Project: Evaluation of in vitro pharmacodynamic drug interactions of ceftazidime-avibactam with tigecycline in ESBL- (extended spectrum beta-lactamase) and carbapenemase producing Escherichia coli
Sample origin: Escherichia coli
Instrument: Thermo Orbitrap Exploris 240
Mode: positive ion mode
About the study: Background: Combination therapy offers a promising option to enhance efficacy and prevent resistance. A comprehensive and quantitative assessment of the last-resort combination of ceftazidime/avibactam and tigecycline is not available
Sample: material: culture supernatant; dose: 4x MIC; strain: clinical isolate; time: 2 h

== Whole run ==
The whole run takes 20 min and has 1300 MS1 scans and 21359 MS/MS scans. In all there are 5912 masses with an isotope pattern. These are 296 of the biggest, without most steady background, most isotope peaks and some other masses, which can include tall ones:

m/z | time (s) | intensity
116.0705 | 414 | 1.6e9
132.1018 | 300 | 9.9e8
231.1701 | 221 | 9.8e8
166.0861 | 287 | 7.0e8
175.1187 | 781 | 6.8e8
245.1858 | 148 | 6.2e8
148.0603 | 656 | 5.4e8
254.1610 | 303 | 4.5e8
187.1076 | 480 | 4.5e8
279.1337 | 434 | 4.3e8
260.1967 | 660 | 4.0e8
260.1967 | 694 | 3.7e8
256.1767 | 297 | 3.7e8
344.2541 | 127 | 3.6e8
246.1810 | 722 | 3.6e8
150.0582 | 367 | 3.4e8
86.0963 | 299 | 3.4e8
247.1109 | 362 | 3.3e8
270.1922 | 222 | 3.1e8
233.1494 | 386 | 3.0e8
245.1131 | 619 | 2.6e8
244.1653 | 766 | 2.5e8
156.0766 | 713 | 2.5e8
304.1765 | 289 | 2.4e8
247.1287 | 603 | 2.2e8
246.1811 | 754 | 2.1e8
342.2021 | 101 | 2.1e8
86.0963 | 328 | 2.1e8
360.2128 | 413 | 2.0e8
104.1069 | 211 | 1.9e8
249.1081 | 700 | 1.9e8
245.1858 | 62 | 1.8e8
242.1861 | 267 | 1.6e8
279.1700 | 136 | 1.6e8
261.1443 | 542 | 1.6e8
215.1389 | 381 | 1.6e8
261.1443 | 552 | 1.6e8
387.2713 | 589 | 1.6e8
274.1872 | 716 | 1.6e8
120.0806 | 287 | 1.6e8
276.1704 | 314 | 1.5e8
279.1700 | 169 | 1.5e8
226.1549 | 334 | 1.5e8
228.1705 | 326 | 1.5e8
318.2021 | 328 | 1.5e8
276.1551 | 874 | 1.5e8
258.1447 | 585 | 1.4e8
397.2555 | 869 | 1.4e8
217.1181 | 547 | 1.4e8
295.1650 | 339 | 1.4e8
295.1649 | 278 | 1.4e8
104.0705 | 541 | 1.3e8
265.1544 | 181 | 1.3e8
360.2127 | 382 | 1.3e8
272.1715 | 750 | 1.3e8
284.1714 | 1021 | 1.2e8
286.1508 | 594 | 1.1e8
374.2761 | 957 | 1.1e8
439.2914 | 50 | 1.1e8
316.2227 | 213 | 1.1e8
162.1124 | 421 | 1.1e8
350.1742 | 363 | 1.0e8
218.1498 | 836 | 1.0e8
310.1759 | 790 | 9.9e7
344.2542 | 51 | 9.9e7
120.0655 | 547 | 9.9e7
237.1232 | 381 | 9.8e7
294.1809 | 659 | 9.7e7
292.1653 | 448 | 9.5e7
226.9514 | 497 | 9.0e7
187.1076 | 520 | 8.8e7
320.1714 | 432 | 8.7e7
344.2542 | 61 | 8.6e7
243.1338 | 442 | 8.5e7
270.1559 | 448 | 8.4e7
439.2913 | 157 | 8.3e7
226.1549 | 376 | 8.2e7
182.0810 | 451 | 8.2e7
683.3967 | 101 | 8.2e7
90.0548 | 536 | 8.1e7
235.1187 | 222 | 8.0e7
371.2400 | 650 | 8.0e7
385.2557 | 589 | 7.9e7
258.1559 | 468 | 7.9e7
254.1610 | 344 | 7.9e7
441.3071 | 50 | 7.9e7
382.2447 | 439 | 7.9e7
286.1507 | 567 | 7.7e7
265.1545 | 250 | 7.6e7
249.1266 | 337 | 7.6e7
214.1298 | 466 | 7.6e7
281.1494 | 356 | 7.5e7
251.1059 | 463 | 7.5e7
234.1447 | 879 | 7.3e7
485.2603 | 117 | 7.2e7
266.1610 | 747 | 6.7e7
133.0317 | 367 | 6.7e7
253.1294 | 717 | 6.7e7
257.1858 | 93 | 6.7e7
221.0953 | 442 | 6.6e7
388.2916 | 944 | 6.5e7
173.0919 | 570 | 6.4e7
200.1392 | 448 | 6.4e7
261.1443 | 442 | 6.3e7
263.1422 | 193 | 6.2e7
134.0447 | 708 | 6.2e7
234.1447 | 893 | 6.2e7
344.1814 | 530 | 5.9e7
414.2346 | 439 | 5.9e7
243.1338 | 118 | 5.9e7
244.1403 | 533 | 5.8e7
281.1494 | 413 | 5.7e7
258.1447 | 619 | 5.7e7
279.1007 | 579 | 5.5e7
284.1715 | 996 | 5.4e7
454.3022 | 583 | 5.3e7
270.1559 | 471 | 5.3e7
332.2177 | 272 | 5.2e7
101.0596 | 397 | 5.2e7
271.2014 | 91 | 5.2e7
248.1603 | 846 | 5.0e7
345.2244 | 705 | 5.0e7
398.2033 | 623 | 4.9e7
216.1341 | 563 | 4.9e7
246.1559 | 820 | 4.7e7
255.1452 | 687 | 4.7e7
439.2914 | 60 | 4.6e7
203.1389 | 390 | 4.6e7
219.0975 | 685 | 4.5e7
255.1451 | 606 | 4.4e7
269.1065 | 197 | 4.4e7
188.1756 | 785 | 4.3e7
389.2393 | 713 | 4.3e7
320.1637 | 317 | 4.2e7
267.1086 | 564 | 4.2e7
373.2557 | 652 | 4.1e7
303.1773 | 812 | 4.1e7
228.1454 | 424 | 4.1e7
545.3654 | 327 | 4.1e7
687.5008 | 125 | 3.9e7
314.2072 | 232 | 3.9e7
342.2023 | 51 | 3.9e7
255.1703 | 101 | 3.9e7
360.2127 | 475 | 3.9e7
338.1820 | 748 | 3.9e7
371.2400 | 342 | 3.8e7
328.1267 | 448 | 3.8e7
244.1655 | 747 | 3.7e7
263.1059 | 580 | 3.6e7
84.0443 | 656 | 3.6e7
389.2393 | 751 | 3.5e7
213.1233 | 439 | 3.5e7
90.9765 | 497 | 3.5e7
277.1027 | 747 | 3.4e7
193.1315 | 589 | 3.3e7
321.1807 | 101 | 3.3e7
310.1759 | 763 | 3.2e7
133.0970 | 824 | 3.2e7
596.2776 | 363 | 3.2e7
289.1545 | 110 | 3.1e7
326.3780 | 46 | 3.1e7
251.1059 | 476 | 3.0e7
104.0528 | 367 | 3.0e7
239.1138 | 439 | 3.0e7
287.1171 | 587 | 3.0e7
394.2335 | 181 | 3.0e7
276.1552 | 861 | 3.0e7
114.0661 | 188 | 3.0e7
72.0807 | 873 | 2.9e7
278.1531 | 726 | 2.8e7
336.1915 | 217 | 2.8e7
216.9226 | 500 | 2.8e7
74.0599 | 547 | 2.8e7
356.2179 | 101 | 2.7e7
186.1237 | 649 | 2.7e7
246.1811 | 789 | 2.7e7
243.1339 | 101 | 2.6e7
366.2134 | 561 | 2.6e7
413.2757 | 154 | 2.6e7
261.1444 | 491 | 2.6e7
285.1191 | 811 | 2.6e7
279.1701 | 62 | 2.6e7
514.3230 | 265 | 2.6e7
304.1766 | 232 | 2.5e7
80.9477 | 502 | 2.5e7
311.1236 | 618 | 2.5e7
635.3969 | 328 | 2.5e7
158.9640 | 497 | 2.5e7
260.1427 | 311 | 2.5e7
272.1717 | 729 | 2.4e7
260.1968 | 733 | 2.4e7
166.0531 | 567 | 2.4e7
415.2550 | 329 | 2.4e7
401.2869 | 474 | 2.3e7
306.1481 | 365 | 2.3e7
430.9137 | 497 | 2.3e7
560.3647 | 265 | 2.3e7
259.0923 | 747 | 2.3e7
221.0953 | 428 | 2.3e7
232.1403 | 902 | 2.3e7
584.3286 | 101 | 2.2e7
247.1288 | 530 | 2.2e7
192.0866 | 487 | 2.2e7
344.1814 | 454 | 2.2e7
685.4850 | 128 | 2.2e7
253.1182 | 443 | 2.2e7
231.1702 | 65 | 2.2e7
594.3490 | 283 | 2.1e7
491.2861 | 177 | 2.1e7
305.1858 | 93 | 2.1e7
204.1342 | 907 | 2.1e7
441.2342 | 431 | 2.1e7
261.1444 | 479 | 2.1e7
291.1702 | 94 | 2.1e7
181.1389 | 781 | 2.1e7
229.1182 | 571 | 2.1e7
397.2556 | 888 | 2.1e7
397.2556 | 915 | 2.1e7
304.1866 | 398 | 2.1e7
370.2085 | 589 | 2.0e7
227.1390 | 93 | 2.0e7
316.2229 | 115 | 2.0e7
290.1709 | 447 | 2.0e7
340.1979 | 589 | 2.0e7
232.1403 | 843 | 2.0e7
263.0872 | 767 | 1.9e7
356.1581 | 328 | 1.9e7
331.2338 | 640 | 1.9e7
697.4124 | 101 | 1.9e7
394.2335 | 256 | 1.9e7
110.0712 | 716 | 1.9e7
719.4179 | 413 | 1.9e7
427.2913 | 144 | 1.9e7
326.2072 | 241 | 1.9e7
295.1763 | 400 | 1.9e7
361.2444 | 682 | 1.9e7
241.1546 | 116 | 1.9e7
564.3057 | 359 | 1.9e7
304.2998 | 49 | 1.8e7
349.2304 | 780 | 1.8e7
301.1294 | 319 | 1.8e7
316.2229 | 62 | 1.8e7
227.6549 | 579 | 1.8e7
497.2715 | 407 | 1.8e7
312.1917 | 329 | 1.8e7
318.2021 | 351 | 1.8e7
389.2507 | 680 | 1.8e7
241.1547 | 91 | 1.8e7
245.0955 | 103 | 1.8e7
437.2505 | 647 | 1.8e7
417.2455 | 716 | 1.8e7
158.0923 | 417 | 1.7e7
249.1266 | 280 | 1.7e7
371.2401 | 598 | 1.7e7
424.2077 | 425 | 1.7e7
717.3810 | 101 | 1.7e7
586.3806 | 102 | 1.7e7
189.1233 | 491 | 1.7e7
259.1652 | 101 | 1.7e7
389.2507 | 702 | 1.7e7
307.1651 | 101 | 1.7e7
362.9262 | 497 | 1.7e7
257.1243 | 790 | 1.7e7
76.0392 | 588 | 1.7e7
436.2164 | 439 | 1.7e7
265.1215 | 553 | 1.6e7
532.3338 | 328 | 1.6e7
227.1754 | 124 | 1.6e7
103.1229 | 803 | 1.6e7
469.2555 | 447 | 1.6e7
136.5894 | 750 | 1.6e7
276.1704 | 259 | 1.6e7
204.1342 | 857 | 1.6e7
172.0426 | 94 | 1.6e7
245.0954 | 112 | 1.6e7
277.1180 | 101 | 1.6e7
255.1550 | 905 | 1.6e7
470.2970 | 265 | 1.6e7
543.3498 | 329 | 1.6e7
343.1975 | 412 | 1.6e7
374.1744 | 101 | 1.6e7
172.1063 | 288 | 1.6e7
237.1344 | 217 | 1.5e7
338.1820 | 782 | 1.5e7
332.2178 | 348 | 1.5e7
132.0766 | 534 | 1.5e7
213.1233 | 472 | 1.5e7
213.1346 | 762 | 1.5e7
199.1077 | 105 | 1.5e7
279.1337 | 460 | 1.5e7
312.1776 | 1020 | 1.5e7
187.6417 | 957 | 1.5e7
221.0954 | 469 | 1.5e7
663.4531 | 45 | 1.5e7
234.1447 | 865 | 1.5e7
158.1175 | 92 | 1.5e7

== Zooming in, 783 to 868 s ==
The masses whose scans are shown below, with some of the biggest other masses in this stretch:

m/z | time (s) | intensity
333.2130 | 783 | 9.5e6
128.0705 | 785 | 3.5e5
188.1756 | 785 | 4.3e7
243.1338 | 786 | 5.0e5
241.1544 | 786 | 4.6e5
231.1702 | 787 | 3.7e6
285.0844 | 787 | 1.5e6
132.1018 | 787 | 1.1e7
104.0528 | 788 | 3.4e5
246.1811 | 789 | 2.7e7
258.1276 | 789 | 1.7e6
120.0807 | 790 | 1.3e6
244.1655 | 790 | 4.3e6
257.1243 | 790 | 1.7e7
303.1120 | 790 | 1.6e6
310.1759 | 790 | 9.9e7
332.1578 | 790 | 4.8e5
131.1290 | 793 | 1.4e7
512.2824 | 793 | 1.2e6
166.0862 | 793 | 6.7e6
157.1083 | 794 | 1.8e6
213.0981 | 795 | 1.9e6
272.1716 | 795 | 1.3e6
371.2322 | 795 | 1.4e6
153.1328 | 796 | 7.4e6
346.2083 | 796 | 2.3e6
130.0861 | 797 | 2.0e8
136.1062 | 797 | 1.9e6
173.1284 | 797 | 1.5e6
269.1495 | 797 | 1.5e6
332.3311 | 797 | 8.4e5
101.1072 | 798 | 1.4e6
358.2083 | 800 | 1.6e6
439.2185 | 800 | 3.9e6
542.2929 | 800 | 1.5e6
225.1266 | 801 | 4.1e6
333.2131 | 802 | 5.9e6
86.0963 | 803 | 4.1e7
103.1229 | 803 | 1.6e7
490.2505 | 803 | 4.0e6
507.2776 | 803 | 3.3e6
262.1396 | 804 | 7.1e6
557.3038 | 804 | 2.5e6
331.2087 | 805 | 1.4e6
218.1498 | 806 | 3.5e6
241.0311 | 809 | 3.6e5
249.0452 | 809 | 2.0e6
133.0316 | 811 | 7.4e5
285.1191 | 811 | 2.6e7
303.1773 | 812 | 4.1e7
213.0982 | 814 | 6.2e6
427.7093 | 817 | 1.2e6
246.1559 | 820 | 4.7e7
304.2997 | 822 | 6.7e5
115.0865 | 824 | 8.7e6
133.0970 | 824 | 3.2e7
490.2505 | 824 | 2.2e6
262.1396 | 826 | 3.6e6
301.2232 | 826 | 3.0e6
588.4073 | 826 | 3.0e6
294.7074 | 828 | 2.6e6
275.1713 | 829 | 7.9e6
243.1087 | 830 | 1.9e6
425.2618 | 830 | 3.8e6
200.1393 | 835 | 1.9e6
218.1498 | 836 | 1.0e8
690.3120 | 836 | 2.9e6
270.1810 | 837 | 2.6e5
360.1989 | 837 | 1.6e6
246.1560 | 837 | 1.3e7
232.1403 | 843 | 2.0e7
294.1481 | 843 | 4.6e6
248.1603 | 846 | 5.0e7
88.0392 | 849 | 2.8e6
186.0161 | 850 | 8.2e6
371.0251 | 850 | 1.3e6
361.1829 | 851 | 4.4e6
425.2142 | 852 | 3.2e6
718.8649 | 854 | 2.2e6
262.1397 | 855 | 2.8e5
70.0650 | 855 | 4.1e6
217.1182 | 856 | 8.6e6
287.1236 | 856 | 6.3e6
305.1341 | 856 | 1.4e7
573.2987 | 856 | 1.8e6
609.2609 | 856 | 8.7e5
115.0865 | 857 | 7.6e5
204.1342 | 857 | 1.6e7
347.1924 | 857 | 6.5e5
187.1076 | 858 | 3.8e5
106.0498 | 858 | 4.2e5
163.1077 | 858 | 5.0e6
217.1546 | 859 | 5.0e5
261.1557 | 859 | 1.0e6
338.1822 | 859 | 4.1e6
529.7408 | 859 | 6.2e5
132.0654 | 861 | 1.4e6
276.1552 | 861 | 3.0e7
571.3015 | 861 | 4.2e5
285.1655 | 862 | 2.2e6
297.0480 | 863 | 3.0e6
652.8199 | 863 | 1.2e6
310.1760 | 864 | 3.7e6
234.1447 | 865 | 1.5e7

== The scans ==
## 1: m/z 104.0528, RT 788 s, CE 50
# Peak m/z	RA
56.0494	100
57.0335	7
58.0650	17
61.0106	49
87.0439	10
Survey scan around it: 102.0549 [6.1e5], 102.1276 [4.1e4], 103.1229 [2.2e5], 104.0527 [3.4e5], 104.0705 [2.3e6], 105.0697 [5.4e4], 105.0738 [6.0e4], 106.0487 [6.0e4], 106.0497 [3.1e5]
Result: Ion formula C4H10NS+; adduct and structure open. Possibly formed in the source.
Annotated peaks:
56.0494 C3H6N+ loss of CH4S
58.0650 C3H8N+ loss of CH2S
61.0106 C2H5S+ loss of C2H5N

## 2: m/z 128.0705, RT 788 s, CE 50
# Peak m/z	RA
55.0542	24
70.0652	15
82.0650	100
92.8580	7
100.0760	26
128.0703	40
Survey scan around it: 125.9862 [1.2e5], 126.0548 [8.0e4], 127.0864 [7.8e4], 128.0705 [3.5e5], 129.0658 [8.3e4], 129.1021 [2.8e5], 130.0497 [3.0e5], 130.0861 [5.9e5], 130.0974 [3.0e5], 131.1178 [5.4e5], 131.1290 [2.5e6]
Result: Ion formula C6H10NO2+; adduct and structure open.
Annotated peaks:
55.0542 C4H7+ loss of C2H3NO2
70.0652 C4H8N+ loss of C2H2O2
82.0650 C5H8N+ loss of CH2O2
100.0760 C5H10NO+ loss of CO
128.0703 precursor
Chance of each structure:
O=C(O)C1=NCCCC1 as [M+H]+ (31%)
Isoguvacine, O=C(O)C1=CCNCC1 as [M+H]+ (7%)
O=C(O)C1CCC(O)CN1 as [M+H-H2O]+ (4%)
4-Methylene-proline, C=C1CNC(C(=O)O)C1 as [M+H]+ (4%)
something else (54%)

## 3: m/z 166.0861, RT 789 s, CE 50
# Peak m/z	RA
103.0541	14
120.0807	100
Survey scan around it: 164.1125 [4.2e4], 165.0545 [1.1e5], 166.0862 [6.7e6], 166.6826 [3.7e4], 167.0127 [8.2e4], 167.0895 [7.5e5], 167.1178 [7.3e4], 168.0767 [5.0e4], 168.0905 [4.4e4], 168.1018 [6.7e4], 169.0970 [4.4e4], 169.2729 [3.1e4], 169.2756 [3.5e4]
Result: Level 2: Phenylalanine | C9H11NO2 | [M+H]+ | NC(Cc1ccccc1)C(=O)O. Belongs to Carboxylic acids and derivatives.
Annotated peaks:
103.0541 C8H7+ loss of CH5NO2
120.0807 C8H10N+ loss of CH2O2

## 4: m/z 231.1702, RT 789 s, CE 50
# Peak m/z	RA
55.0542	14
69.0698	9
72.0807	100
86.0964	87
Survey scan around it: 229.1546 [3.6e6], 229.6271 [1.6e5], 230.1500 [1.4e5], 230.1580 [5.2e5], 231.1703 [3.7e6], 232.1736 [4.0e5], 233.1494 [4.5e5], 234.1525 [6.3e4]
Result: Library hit: ValylIsoleucine; C11H22N2O3; [M+H]+; CCC(C)C(NC(=O)C(N)C(C)C)C(=O)O. A positional isomer or stereoisomer could give the same spectrum. Belongs to Carboxylic acids and derivatives.
Annotated peaks:
55.0542 C4H7+
72.0807 C4H10N+
86.0964 C5H12N+

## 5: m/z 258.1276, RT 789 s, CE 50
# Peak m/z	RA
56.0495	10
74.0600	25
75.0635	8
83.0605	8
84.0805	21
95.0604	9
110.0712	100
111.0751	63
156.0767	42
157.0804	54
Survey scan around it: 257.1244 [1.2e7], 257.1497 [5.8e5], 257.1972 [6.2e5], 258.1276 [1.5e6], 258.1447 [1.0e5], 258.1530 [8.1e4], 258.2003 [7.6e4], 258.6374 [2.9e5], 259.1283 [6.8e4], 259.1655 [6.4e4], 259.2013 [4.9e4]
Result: Tentatively Thr-His, CC(O)C(N)C(=O)NC(Cc1cnc[nH]1)C(=O)O or a related isomer (C10H16N4O4, [M+H]+). Likely class: Carboxylic acids and derivatives. The selected precursor is its M+1 isotope peak.

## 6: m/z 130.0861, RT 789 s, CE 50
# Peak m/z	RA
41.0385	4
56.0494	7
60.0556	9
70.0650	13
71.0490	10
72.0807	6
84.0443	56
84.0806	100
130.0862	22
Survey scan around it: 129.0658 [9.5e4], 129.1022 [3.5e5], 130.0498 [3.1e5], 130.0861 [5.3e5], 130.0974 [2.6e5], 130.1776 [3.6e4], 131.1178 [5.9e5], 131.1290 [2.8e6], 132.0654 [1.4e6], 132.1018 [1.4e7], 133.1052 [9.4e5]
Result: C6H12NO2+; most likely C6H11NO2 as [M+H]+. No structure assigned. Likely class: Carboxylic acids and derivatives.
Annotated peaks:
41.0385 C3H5+ loss of C3H7NO2
56.0494 C3H6N+ loss of C3H6O2
70.0650 C4H8N+ loss of C2H4O2
71.0490 C4H7O+ loss of C2H5NO
72.0807 C4H10N+ loss of C2H2O2
84.0443 C4H6NO+ loss of C2H6O
84.0806 C5H10N+ loss of CH2O2
130.0862 precursor
Chance of each structure for C6H11NO2 [M+H]+:
Pipecolic acid, O=C(O)C1CCCCN1 (34%)
something else (66%)

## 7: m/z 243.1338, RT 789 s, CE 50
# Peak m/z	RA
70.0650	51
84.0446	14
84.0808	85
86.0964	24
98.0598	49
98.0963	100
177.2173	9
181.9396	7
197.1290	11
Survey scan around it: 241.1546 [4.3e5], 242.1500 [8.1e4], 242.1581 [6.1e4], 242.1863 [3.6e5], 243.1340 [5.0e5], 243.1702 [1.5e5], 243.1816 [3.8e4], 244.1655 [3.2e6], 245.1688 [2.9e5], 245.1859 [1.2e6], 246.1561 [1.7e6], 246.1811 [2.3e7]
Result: Ion formula C11H19N2O4+; adduct and structure open.
Annotated peaks:
70.0650 C4H8N+
84.0446 C4H6NO+
84.0808 C5H10N+
86.0964 C5H12N+
98.0598 C5H8NO+
98.0963 C6H12N+
197.1290 C10H17N2O2+ loss of CH2O2

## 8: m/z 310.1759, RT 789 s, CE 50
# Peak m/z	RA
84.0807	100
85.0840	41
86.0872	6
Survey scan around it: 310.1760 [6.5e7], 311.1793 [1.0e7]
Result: Tentatively H-Lys-Tyr-OH, NCCCCC(N)C(=O)NC(Cc1ccc(O)cc1)C(=O)O or a related isomer (C15H23N3O4, [M+H]+). Likely class: Carboxylic acids and derivatives.
Annotated peaks:
84.0807 C5H10N+
Chance of each structure for C15H23N3O4 [M+H]+:
H-Lys-Tyr-OH, NCCCCC(N)C(=O)NC(Cc1ccc(O)cc1)C(=O)O (41%)
tyrosyllysine, NCCCCC(NC(=O)C(N)Cc1ccc(O)cc1)C(=O)O (7%)
something else (52%)

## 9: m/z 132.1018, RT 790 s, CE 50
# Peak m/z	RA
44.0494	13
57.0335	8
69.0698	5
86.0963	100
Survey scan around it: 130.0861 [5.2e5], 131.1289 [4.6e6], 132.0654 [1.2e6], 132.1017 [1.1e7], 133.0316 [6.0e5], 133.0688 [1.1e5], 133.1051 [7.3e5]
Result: [M+H]+ of C6H13NO2. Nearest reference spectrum Leucine, CC(C)CC(N)C(=O)O; the fit is partial, so an isomer is as likely. Alternative with the same formula: Norleucine (CCCCC(N)C(=O)O). Class: Organic acids and derivatives > Carboxylic acids and derivatives.
Annotated peaks:
44.0494 C2H6N+ loss of C4H8O2
69.0698 C5H9+ loss of CH5NO2
86.0963 C5H12N+ loss of CH2O2

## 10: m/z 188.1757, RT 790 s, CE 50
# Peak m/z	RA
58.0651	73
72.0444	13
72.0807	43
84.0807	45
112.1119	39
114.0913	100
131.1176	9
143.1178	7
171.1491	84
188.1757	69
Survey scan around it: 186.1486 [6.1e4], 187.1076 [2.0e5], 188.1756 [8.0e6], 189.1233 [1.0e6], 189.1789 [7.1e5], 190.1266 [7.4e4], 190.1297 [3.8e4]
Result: Putatively N8-Acetylspermidine (C9H21N3O, [M+H]+): CC(O)=NCCCCNCCCN. (Organic acids and derivatives / Carboximidic acids and derivatives).
Annotated peaks:
58.0651 C3H8N+
72.0444 C3H6NO+
72.0807 C4H10N+
84.0807 C5H10N+
112.1119 C7H14N+ loss of C2H8N2O
114.0913 C6H12NO+ from *CCCCN=C(C)O
131.1176 C6H15N2O+ from *NCCCCN=C(C)O
143.1178 C7H15N2O+ loss of C2H7N
171.1491 C9H19N2O+ loss of NH3
188.1757 precursor

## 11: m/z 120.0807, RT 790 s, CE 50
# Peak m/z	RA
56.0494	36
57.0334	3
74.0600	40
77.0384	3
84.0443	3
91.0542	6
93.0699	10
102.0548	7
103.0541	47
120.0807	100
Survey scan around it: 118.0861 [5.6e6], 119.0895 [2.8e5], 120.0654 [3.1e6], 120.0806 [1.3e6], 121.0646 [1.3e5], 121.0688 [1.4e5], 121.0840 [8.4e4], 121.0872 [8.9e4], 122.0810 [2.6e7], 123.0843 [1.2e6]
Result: Ion formula C8H10N+; adduct and structure open. Possibly formed in the source.
Annotated peaks:
56.0494 C3H6N+ loss of C5H4
77.0384 C6H5+ loss of C2H5N
91.0542 C7H7+ loss of CH3N
93.0699 C7H9+ loss of HCN
103.0541 C8H7+ loss of NH3
120.0807 precursor

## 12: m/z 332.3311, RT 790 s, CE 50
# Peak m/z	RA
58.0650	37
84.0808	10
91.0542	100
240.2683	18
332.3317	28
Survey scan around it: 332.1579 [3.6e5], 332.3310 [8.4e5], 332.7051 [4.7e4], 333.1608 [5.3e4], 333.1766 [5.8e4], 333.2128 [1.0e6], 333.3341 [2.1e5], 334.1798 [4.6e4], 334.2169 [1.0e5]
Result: Ion formula C23H42N+; adduct and structure open. Likely class: Benzene and substituted derivatives.
Annotated peaks:
58.0650 C3H8N+
84.0808 C5H10N+
91.0542 C7H7+
240.2683 C16H34N+ loss of C7H8
332.3317 precursor

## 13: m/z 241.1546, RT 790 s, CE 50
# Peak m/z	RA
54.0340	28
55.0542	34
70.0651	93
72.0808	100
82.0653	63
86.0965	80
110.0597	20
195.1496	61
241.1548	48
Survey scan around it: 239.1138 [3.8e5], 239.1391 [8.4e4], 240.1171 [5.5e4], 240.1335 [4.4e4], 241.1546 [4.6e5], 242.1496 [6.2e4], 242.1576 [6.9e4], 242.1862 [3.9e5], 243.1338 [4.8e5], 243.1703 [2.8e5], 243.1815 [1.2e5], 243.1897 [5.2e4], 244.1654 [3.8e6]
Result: Ion formula C12H21N2O3+; adduct and structure open. Likely class: Carboxylic acids and derivatives.
Annotated peaks:
54.0340 C3H4N+
55.0542 C4H7+
70.0651 C4H8N+
72.0808 C4H10N+
82.0653 C5H8N+
86.0965 C5H12N+
110.0597 C6H8NO+
195.1496 C11H19N2O+ loss of CH2O2
241.1548 precursor

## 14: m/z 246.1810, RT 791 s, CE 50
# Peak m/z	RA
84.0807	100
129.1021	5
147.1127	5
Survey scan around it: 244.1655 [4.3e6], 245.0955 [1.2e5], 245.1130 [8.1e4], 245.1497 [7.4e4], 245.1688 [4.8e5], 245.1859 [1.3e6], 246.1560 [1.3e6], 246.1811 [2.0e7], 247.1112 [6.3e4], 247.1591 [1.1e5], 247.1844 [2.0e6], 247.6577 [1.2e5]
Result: C11H24N3O3+; most likely C11H23N3O3 as [M+H]+. No structure assigned. Likely class: Carboxylic acids and derivatives.
Annotated peaks:
84.0807 C5H10N+
129.1021 C6H13N2O+
147.1127 C6H15N2O2+ loss of C5H9NO

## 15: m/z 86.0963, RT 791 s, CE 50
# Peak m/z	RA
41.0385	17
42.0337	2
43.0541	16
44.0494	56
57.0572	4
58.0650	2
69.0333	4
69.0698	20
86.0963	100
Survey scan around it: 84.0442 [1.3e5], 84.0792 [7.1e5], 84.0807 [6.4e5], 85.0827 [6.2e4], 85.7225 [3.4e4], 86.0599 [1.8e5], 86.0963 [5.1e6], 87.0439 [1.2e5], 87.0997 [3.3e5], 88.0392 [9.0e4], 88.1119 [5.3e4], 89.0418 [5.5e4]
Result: Ion formula C5H12N+; adduct and structure open.
Annotated peaks:
41.0385 C3H5+ loss of C2H7N
42.0337 C2H4N+ loss of C3H8
43.0541 C3H7+ loss of C2H5N
44.0494 C2H6N+ loss of C3H6
58.0650 C3H8N+ loss of C2H4
69.0698 C5H9+ loss of NH3
86.0963 precursor

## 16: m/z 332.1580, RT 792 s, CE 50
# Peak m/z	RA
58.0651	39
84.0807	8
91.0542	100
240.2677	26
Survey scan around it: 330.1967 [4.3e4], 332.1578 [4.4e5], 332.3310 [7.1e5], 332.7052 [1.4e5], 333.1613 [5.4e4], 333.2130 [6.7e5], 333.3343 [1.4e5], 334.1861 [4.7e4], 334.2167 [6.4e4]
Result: Comes out with scan 8, and the two masses fit one molecule, C15H23N3O4, as [M+H]+ there and [M+Na]+ here. Tentatively H-Lys-Tyr-OH, NCCCCC(N)C(=O)NC(Cc1ccc(O)cc1)C(=O)O or a related isomer (C15H23N3O4, [M+Na]+). Likely class: Carboxylic acids and derivatives. Another ion of the same compound would help confirm this. The spectrum may be mixed.
Annotated peaks:
58.0651 C3H8N+
84.0807 C5H10N+
91.0542 C7H7+

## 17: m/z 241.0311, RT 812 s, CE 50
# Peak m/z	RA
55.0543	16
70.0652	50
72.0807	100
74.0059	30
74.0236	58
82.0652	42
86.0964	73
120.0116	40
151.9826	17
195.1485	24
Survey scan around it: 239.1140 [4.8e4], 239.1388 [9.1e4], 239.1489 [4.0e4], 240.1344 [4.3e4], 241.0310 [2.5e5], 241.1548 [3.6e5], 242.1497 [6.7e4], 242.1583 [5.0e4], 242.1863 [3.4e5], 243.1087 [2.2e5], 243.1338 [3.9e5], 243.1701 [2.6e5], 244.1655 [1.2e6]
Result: [M+H]+ of C6H12N2O4S2, probably Cystine, NC(CSSCC(N)C(=O)O)C(=O)O. Likely class: Carboxylic acids and derivatives. The spectrum may be mixed.
Annotated peaks:
55.0543 C4H7+
70.0652 C4H8N+
72.0807 C4H10N+
74.0059 C2H4NS+
74.0236 C2H4NO2+
82.0652 C5H8N+
86.0964 C5H12N+
120.0116 C3H6NO2S+
151.9826 C3H6NO2S2+ loss of C3H7NO2
Chance of each structure for C6H12N2O4S2 [M+H]+:
Cystine, NC(CSSCC(N)C(=O)O)C(=O)O (80%)
something else (20%)

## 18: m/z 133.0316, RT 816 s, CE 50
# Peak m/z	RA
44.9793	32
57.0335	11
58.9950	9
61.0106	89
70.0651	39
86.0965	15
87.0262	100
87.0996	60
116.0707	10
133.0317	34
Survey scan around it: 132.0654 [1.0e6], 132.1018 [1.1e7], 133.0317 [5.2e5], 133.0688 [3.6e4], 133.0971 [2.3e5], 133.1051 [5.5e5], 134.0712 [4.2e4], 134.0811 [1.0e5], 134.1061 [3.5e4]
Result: Neutral losses: CH2O2 to 87.0262. Low-mass fragments fit 57.0335 C3H5O+. The spectrum may be mixed.

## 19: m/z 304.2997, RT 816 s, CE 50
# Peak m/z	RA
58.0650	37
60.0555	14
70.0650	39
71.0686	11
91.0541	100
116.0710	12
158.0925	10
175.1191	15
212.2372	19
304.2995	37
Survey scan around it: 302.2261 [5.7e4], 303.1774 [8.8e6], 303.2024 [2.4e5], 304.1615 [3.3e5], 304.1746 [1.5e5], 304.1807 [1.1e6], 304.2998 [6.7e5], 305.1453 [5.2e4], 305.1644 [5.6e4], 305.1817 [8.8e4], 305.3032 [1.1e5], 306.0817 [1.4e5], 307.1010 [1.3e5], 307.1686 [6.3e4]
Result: Ion formula C21H38N+; adduct and structure open. This scan alone may not settle the call. The spectrum may be mixed.
Annotated peaks:
58.0650 C3H8N+
70.0650 C4H8N+
91.0541 C7H7+
212.2372 C14H30N+ loss of C7H8
304.2995 precursor

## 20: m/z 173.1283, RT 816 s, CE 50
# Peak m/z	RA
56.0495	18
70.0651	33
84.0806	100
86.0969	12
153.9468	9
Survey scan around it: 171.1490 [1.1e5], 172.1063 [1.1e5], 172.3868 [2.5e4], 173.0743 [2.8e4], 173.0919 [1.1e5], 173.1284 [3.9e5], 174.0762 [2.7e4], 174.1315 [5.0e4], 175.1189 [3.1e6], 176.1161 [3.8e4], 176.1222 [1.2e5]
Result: C8H17N2O2+; most likely C8H16N2O2 as [M+H]+. No structure assigned.
Annotated peaks:
56.0495 C3H6N+
70.0651 C4H8N+
84.0806 C5H10N+ loss of C3H7NO2
86.0969 C5H12N+ loss of C3H5NO2

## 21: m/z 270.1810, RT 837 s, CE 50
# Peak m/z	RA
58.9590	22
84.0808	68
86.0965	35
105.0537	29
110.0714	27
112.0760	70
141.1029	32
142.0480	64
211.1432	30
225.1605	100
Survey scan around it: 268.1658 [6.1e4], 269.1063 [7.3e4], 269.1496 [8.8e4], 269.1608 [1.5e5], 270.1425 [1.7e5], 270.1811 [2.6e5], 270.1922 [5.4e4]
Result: Ion formula C13H24N3O3+; adduct and structure open. Likely class: Carboxylic acids and derivatives. This scan alone may not settle the call.
Annotated peaks:
84.0808 C5H10N+
86.0965 C5H12N+
105.0537 C4H9O3+
110.0714 C5H8N3+
112.0760 C6H10NO+
141.1029 C7H13N2O+
211.1432 C11H19N2O2+ loss of C2H5NO
225.1605 C12H21N2O2+ loss of CH3NO

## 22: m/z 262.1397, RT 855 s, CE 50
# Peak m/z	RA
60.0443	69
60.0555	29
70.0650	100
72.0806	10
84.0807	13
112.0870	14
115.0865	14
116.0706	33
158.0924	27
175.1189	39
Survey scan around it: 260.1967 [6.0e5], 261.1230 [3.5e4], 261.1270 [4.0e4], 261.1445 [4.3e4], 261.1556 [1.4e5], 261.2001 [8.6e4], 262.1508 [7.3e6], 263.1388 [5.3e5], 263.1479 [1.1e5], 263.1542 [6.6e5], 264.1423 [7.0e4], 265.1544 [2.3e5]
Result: C10H20N3O5+; most likely C10H19N3O5 as [M+H]+. No structure assigned. Likely class: Carboxylic acids and derivatives. The spectrum may be mixed.
Annotated peaks:
60.0443 C2H6NO+
70.0650 C4H8N+
72.0806 C4H10N+
84.0807 C5H10N+
112.0870 C5H10N3+
115.0865 C5H11N2O+
116.0706 C5H10NO2+
158.0924 C6H12N3O2+

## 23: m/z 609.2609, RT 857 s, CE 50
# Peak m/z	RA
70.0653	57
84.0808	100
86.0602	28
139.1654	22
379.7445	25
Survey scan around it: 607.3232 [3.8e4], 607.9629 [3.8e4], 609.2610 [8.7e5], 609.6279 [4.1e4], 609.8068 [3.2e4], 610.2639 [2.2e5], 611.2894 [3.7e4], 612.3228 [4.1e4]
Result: Formula candidates: C24H41N4O14+ 0.58. If right, neutral C24H40N4O14, [M+H]+. Assuming C24H41N4O14+: fragments: 86.0602 C4H8NO+, 84.0808 C5H10N+, 70.0653 C4H8N+.

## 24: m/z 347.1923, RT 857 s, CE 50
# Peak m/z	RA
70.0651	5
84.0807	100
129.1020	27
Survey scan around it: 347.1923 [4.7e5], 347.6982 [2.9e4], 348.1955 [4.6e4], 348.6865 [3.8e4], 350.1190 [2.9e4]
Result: C14H27N4O6+; most likely C14H26N4O6 as [M+H]+. No structure assigned.
Annotated peaks:
70.0651 C4H8N+
84.0807 C5H10N+
129.1020 C6H13N2O+
Chance of each structure for C14H26N4O6 [M+H]+:
Lys-Glu-Ala, CC(NC(=O)C(CCC(=O)O)NC(=O)C(N)CCCCN)C(=O)O (27%)
Glu-Lys-Ala, CC(NC(=O)C(CCCCN)NC(=O)C(N)CCC(=O)O)C(=O)O (6%)
something else (67%)

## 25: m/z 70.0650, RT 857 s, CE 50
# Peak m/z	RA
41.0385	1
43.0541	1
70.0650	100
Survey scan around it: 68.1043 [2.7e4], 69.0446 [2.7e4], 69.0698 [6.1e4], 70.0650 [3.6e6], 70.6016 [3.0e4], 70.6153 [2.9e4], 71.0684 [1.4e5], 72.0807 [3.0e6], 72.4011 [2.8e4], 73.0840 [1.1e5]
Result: Ion formula C4H8N+; adduct and structure open.
Annotated peaks:
41.0385 C3H5+ loss of CH3N
43.0541 C3H7+ loss of HCN
70.0650 precursor

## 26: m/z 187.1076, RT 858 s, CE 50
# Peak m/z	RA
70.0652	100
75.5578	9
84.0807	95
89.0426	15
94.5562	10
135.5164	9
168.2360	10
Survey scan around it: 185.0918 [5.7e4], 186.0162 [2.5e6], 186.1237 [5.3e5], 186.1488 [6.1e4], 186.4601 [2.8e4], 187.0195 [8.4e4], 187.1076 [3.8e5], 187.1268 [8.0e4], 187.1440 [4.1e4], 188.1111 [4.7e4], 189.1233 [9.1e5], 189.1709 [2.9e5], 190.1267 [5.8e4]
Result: C8H15N2O3+; most likely C8H14N2O3 as [M+H]+. No structure assigned.
Annotated peaks:
70.0652 C4H8N+
84.0807 C5H10N+

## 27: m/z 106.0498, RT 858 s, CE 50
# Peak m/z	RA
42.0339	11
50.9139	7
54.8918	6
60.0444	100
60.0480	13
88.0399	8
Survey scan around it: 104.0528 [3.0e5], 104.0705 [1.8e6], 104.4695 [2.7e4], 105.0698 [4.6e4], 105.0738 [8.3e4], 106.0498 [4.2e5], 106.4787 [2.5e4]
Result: [M+H]+ of C3H7NO3, probably SERINE, NC(CO)C(=O)O. Likely class: Carboxylic acids and derivatives.
Annotated peaks:
42.0339 C2H4N+ loss of CH2O2 + H2O
60.0444 C2H6NO+ loss of CH2O2
88.0399 C3H6NO2+ loss of H2O
Chance of each structure for C3H7NO3 [M+H]+:
SERINE, NC(CO)C(=O)O (79%)
something else (21%)

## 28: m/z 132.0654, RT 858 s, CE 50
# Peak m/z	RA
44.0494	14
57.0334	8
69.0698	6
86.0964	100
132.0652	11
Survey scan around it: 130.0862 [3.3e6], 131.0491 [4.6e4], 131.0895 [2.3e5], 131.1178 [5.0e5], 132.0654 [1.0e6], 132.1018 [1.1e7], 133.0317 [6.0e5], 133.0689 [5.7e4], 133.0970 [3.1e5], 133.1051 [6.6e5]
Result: Ion formula C5H10NO3+; adduct and structure open. Much of the strong signal is not assigned to this ion. The spectrum may be mixed.

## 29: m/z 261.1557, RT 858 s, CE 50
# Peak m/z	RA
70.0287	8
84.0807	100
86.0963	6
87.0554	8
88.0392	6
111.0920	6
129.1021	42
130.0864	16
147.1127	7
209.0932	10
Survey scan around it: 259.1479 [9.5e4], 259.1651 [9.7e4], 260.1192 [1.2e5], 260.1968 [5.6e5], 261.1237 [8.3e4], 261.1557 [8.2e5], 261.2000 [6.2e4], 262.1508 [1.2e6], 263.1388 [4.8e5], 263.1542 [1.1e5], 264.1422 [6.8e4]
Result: Tentatively Asparaginyl-Lysine, NCCCCC(NC(=O)C(N)CC(N)=O)C(=O)O or a related isomer (C10H20N4O4, [M+H]+). Likely class: Carboxylic acids and derivatives.
Annotated peaks:
70.0287 C3H4NO+
84.0807 C5H10N+
86.0963 C5H12N+
87.0554 C3H7N2O+
88.0392 C3H6NO2+
111.0920 C6H11N2+
129.1021 C6H13N2O+
130.0864 C6H12NO2+
147.1127 C6H15N2O2+

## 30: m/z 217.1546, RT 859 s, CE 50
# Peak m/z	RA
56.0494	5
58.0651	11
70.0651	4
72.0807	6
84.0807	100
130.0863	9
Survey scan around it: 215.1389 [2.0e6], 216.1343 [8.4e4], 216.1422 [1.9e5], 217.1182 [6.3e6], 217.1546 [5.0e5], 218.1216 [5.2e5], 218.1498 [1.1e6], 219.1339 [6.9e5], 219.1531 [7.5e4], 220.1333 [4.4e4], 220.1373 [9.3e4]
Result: [M+H]+ of C10H20N2O3; best candidate, uncertain: N2-acetyl,N6,N6-dimethyllysine, CC(=O)NC(CCCCN(C)C)C(=O)O. Likely class: Carboxylic acids and derivatives. The spectrum may be mixed.
Annotated peaks:
56.0494 C3H6N+
58.0651 C3H8N+
70.0651 C4H8N+
72.0807 C4H10N+
84.0807 C5H10N+
130.0863 C6H12NO2+ loss of C4H9NO
Chance of each structure for C10H20N2O3 [M+H]+:
N2-acetyl,N6,N6-dimethyllysine, CC(=O)NC(CCCCN(C)C)C(=O)O (67%)
something else (33%)

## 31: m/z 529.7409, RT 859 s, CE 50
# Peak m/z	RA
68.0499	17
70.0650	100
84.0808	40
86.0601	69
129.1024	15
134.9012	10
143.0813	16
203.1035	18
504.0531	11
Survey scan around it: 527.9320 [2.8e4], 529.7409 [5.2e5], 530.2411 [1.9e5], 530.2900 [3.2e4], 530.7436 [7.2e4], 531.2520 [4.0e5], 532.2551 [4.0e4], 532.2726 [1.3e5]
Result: Low-mass fragments fit 143.0813 C6H11N2O2+, 129.1024 C6H13N2O+, 86.0601 C4H8NO+, 84.0808 C5H10N+, 70.0650 C4H8N+, 68.0499 C4H6N+.

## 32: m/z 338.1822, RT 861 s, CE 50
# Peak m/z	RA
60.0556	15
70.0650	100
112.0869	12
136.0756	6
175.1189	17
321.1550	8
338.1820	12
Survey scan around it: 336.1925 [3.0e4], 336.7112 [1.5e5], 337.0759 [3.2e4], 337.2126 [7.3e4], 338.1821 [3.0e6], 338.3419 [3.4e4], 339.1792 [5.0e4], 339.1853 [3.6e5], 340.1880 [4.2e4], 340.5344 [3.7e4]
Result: Tentatively Arginyltyrosine, N=C(N)NCCCC(N)C(=O)NC(Cc1ccc(O)cc1)C(=O)O or a related isomer (C15H23N5O4, [M+H]+). Likely class: Carboxylic acids and derivatives.
Annotated peaks:
70.0650 C4H8N+
112.0869 C5H10N3+
136.0756 C8H10NO+
175.1189 C6H15N4O2+
321.1550 C15H21N4O4+ loss of NH3
338.1820 precursor
Chance of each structure for C15H23N5O4 [M+H]+:
Arginyltyrosine, N=C(N)NCCCC(N)C(=O)NC(Cc1ccc(O)cc1)C(=O)O (13%)
Kyotorphin, N=C(N)NCCCC(NC(=O)C(N)Cc1ccc(O)cc1)C(=O)O (10%)
something else (77%)

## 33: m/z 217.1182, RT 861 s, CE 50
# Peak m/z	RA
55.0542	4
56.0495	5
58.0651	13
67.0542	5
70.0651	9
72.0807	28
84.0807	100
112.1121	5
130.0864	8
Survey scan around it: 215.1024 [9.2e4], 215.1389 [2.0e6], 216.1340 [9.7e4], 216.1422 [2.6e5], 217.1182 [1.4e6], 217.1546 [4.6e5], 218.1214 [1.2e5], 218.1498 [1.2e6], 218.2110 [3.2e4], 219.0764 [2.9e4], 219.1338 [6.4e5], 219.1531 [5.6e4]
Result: C9H17N2O4+; most likely C9H16N2O4 as [M+H]+. No structure assigned. Likely class: Carboxylic acids and derivatives.
Annotated peaks:
55.0542 C4H7+
56.0495 C3H6N+
58.0651 C3H8N+
67.0542 C5H7+
70.0651 C4H8N+
72.0807 C4H10N+
84.0807 C5H10N+
112.1121 C7H14N+
130.0864 C6H12NO2+ loss of C3H5NO2
Chance of each structure for C9H16N2O4 [M+H]+:
2,5-Bis(acetylamino)pentanoic acid, CC(=O)NCCCC(NC(C)=O)C(=O)O (5%)
6-acetamido-2-formamidohexanoic acid, CC(=O)NCCCCC(NC=O)C(=O)O (4%)
6-amino-2-(2-oxopropanoylamino)hexanoic acid, CC(=O)C(=O)NC(CCCCN)C(=O)O (in silico) (3%)
2-acetamido-6-formamidohexanoic acid, CC(=O)NC(CCCCNC=O)C(=O)O (in silico) (3%)
something else (85%)

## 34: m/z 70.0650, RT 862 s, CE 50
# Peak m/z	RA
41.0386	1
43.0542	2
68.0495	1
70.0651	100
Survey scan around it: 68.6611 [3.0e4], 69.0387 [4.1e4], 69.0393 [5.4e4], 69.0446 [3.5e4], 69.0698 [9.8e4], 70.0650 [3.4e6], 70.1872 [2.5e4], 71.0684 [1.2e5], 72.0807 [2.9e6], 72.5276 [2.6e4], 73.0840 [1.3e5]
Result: Ion formula C4H8N+; adduct and structure open. Possibly formed in the source.
Annotated peaks:
41.0386 C3H5+ loss of CH3N
43.0542 C3H7+ loss of HCN
70.0651 precursor

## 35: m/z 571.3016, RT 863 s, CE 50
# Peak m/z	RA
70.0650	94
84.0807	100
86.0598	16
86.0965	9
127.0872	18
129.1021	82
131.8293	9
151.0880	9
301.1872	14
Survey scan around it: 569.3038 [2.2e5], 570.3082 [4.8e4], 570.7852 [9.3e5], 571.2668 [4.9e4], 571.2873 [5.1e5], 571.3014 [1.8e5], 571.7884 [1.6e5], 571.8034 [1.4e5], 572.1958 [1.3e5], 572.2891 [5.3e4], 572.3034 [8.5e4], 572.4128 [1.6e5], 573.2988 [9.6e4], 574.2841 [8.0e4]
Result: Low-mass fragments fit 129.1021 C6H13N2O+, 86.0965 C5H12N+, 86.0598 C4H8NO+, 84.0807 C5H10N+, 70.0650 C4H8N+. The spectrum may be mixed.

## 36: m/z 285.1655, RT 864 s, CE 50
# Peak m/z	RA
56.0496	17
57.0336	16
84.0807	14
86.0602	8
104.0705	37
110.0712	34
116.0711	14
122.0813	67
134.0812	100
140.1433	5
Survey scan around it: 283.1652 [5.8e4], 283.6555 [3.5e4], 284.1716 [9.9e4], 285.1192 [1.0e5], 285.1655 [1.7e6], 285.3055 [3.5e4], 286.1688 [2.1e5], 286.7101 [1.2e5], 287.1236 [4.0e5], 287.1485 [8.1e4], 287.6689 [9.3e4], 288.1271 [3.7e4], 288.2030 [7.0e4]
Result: C10H25N2O7+; most likely C10H24N2O7 as [M+H]+. No structure assigned.
Annotated peaks:
56.0496 C3H6N+
57.0336 C3H5O+
84.0807 C5H10N+
86.0602 C4H8NO+
104.0705 C4H10NO2+
116.0711 C5H10NO2+
122.0813 C4H12NO3+
134.0812 C5H12NO3+
140.1433 C9H18N+
Chance of each structure for C10H24N2O7 [M+H]+:
OCC(CO)(CO)NCOCNC(CO)(CO)CO (in silico) (13%)
something else (87%)

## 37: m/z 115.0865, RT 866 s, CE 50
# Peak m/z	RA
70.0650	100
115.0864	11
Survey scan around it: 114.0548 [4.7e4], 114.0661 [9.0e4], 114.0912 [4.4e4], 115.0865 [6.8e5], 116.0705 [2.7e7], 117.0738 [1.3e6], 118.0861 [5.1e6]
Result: Ion formula C5H11N2O+; adduct and structure open. Likely class: Carboxylic acids and derivatives.
Annotated peaks:
70.0650 C4H8N+ loss of CH3NO
115.0864 precursor
Chance of each structure:
3-aminopiperidin-2-one, NC1CCCNC1=O as [M+H]+ (27%)
Ornithine, NCCCC(N)C(=O)O as [M+H-H2O]+ (27%)
prolinamide, NC(=O)C1CCCN1 as [M+H]+ (7%)
something else (39%)

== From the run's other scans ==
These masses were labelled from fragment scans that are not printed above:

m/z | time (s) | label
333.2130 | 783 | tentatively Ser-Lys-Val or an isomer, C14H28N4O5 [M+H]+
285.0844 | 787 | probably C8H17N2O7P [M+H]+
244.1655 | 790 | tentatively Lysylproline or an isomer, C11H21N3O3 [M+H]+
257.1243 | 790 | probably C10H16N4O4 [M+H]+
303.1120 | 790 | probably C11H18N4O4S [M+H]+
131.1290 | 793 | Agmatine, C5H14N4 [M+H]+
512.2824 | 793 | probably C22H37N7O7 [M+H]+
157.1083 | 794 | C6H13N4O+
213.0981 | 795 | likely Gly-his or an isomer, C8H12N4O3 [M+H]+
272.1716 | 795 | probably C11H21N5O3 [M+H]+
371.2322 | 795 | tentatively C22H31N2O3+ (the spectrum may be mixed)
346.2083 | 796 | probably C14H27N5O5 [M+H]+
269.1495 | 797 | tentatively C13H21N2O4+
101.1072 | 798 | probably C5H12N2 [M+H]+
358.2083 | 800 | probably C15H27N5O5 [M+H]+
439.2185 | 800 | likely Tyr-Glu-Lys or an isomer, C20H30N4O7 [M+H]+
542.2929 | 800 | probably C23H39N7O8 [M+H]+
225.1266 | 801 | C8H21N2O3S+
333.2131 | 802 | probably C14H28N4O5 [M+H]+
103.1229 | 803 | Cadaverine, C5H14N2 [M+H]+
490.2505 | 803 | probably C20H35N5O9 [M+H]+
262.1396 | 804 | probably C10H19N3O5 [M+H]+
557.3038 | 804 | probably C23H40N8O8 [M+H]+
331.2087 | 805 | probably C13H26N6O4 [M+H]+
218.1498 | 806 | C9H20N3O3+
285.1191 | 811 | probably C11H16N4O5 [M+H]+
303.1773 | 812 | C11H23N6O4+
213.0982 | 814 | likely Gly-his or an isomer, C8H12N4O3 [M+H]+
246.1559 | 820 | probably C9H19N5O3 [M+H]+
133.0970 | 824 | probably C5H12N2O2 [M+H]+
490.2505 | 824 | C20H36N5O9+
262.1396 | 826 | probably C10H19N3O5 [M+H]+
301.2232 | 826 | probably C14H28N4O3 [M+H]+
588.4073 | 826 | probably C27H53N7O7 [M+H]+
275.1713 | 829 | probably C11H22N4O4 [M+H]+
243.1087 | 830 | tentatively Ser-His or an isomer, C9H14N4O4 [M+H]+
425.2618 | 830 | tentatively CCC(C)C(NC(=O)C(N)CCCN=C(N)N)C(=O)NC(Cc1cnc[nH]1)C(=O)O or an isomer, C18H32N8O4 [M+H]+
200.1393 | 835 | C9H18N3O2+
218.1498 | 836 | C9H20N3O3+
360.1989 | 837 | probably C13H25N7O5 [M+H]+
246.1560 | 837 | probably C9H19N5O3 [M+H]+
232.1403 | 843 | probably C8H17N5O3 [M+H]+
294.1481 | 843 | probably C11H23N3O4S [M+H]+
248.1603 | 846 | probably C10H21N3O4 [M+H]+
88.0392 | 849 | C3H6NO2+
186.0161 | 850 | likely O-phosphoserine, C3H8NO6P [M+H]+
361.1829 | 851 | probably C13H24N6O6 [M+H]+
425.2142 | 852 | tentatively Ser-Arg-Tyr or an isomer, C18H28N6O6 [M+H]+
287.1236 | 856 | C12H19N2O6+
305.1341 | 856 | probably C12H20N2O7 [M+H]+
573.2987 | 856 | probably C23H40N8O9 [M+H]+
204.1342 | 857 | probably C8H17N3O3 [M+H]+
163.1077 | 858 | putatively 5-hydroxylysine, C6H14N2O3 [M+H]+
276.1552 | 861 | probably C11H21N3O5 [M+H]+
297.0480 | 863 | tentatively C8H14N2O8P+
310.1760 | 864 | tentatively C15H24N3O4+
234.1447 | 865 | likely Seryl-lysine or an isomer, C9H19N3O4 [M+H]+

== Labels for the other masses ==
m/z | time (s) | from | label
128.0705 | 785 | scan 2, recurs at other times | C6H10NO2+ (perhaps background, or a peak's tail)
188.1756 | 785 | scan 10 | putatively N8-Acetylspermidine, C9H21N3O [M+H]+
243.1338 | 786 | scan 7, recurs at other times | C11H19N2O4+ (perhaps background, or a peak's tail)
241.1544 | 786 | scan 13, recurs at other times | C12H21N2O3+ (perhaps background, or a peak's tail)
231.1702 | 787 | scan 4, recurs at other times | putatively ValylIsoleucine or an isomer, C11H22N2O3 [M+H]+ (perhaps background, or a peak's tail)
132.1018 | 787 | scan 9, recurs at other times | tentatively Leucine or an isomer, C6H13NO2 [M+H]+ (perhaps background, or a peak's tail)
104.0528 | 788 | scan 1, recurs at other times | C4H10NS+ (perhaps background, or a peak's tail)
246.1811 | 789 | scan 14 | probably C11H23N3O3 [M+H]+
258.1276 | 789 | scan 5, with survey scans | probably an isotope peak of 257.1243
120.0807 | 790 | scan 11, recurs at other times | C8H10N+ (perhaps background, or a peak's tail)
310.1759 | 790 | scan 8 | tentatively H-Lys-Tyr-OH or an isomer, C15H23N3O4 [M+H]+
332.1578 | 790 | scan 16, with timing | probably [M+Na]+ of the molecule that gives 310.1759 (tentatively H-Lys-Tyr-OH or an isomer)
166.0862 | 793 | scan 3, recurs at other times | putatively Phenylalanine, C9H11NO2 [M+H]+ (perhaps background, or a peak's tail)
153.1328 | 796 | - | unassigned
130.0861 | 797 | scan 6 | probably C6H11NO2 [M+H]+
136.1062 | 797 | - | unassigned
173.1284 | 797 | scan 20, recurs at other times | probably C8H16N2O2 [M+H]+ (perhaps background, or a peak's tail)
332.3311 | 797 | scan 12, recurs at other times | C23H42N+ (perhaps background, or a peak's tail)
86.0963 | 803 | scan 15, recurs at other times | C5H12N+ (perhaps background, or a peak's tail)
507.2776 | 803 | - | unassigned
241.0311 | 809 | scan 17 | likely Cystine, C6H12N2O4S2 [M+H]+ (the spectrum may be mixed)
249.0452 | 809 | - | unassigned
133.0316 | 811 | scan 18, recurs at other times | unassigned (perhaps background, or a peak's tail)
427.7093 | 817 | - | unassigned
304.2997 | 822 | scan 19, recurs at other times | probably C21H38N+ (the spectrum may be mixed) (perhaps background, or a peak's tail)
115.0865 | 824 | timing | probably [M+H-H2O]+ of the molecule that gives 133.0970 (C5H12N2O2)
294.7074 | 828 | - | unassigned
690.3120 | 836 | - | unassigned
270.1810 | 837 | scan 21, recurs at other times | probably C13H24N3O3+ (perhaps background, or a peak's tail)
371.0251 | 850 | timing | probably [2M+H]+ of the molecule that gives 186.0161 (likely O-phosphoserine)
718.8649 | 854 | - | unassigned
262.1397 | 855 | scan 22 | probably C10H19N3O5 [M+H]+ (the spectrum may be mixed)
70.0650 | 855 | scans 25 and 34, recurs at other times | C4H8N+ (perhaps background, or a peak's tail)
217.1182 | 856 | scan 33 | probably C9H16N2O4 [M+H]+
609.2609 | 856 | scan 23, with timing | probably [2M+H]+ of the molecule that gives 305.1341 (C12H20N2O7)
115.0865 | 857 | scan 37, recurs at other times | C5H11N2O+ (perhaps background, or a peak's tail)
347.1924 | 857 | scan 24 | probably C14H26N4O6 [M+H]+
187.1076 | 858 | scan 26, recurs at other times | probably C8H14N2O3 [M+H]+ (perhaps background, or a peak's tail)
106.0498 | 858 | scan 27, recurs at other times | likely SERINE, C3H7NO3 [M+H]+ (perhaps background, or a peak's tail)
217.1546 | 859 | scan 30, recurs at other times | tentatively N2-acetyl,N6,N6-dimethyllysine, C10H20N2O3 [M+H]+ (the spectrum may be mixed) (perhaps background, or a peak's tail)
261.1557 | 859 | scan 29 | tentatively Asparaginyl-Lysine or an isomer, C10H20N4O4 [M+H]+
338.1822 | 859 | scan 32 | tentatively Arginyltyrosine or an isomer, C15H23N5O4 [M+H]+
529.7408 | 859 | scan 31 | unassigned
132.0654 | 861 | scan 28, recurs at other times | probably C5H10NO3+ (the spectrum may be mixed) (perhaps background, or a peak's tail)
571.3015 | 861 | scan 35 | unassigned
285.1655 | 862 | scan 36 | probably C10H24N2O7 [M+H]+
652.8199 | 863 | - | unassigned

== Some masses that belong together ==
- At 790 s, 2 masses probably come from one molecule, tentatively H-Lys-Tyr-OH or an isomer (C15H23N3O4): 310.1759 [M+H]+ and 332.1578 [M+Na]+.
- At 824 s, 2 masses probably come from one molecule, C5H12N2O2: 133.0970 [M+H]+ and 115.0865 [M+H-H2O]+.
- At 850 s, 2 masses probably come from one molecule, likely O-phosphoserine (C3H8NO6P): 186.0161 [M+H]+ and 371.0251 [2M+H]+.
- At 856 s, 2 masses probably come from one molecule, C12H20N2O7: 305.1341 [M+H]+ and 609.2609 [2M+H]+.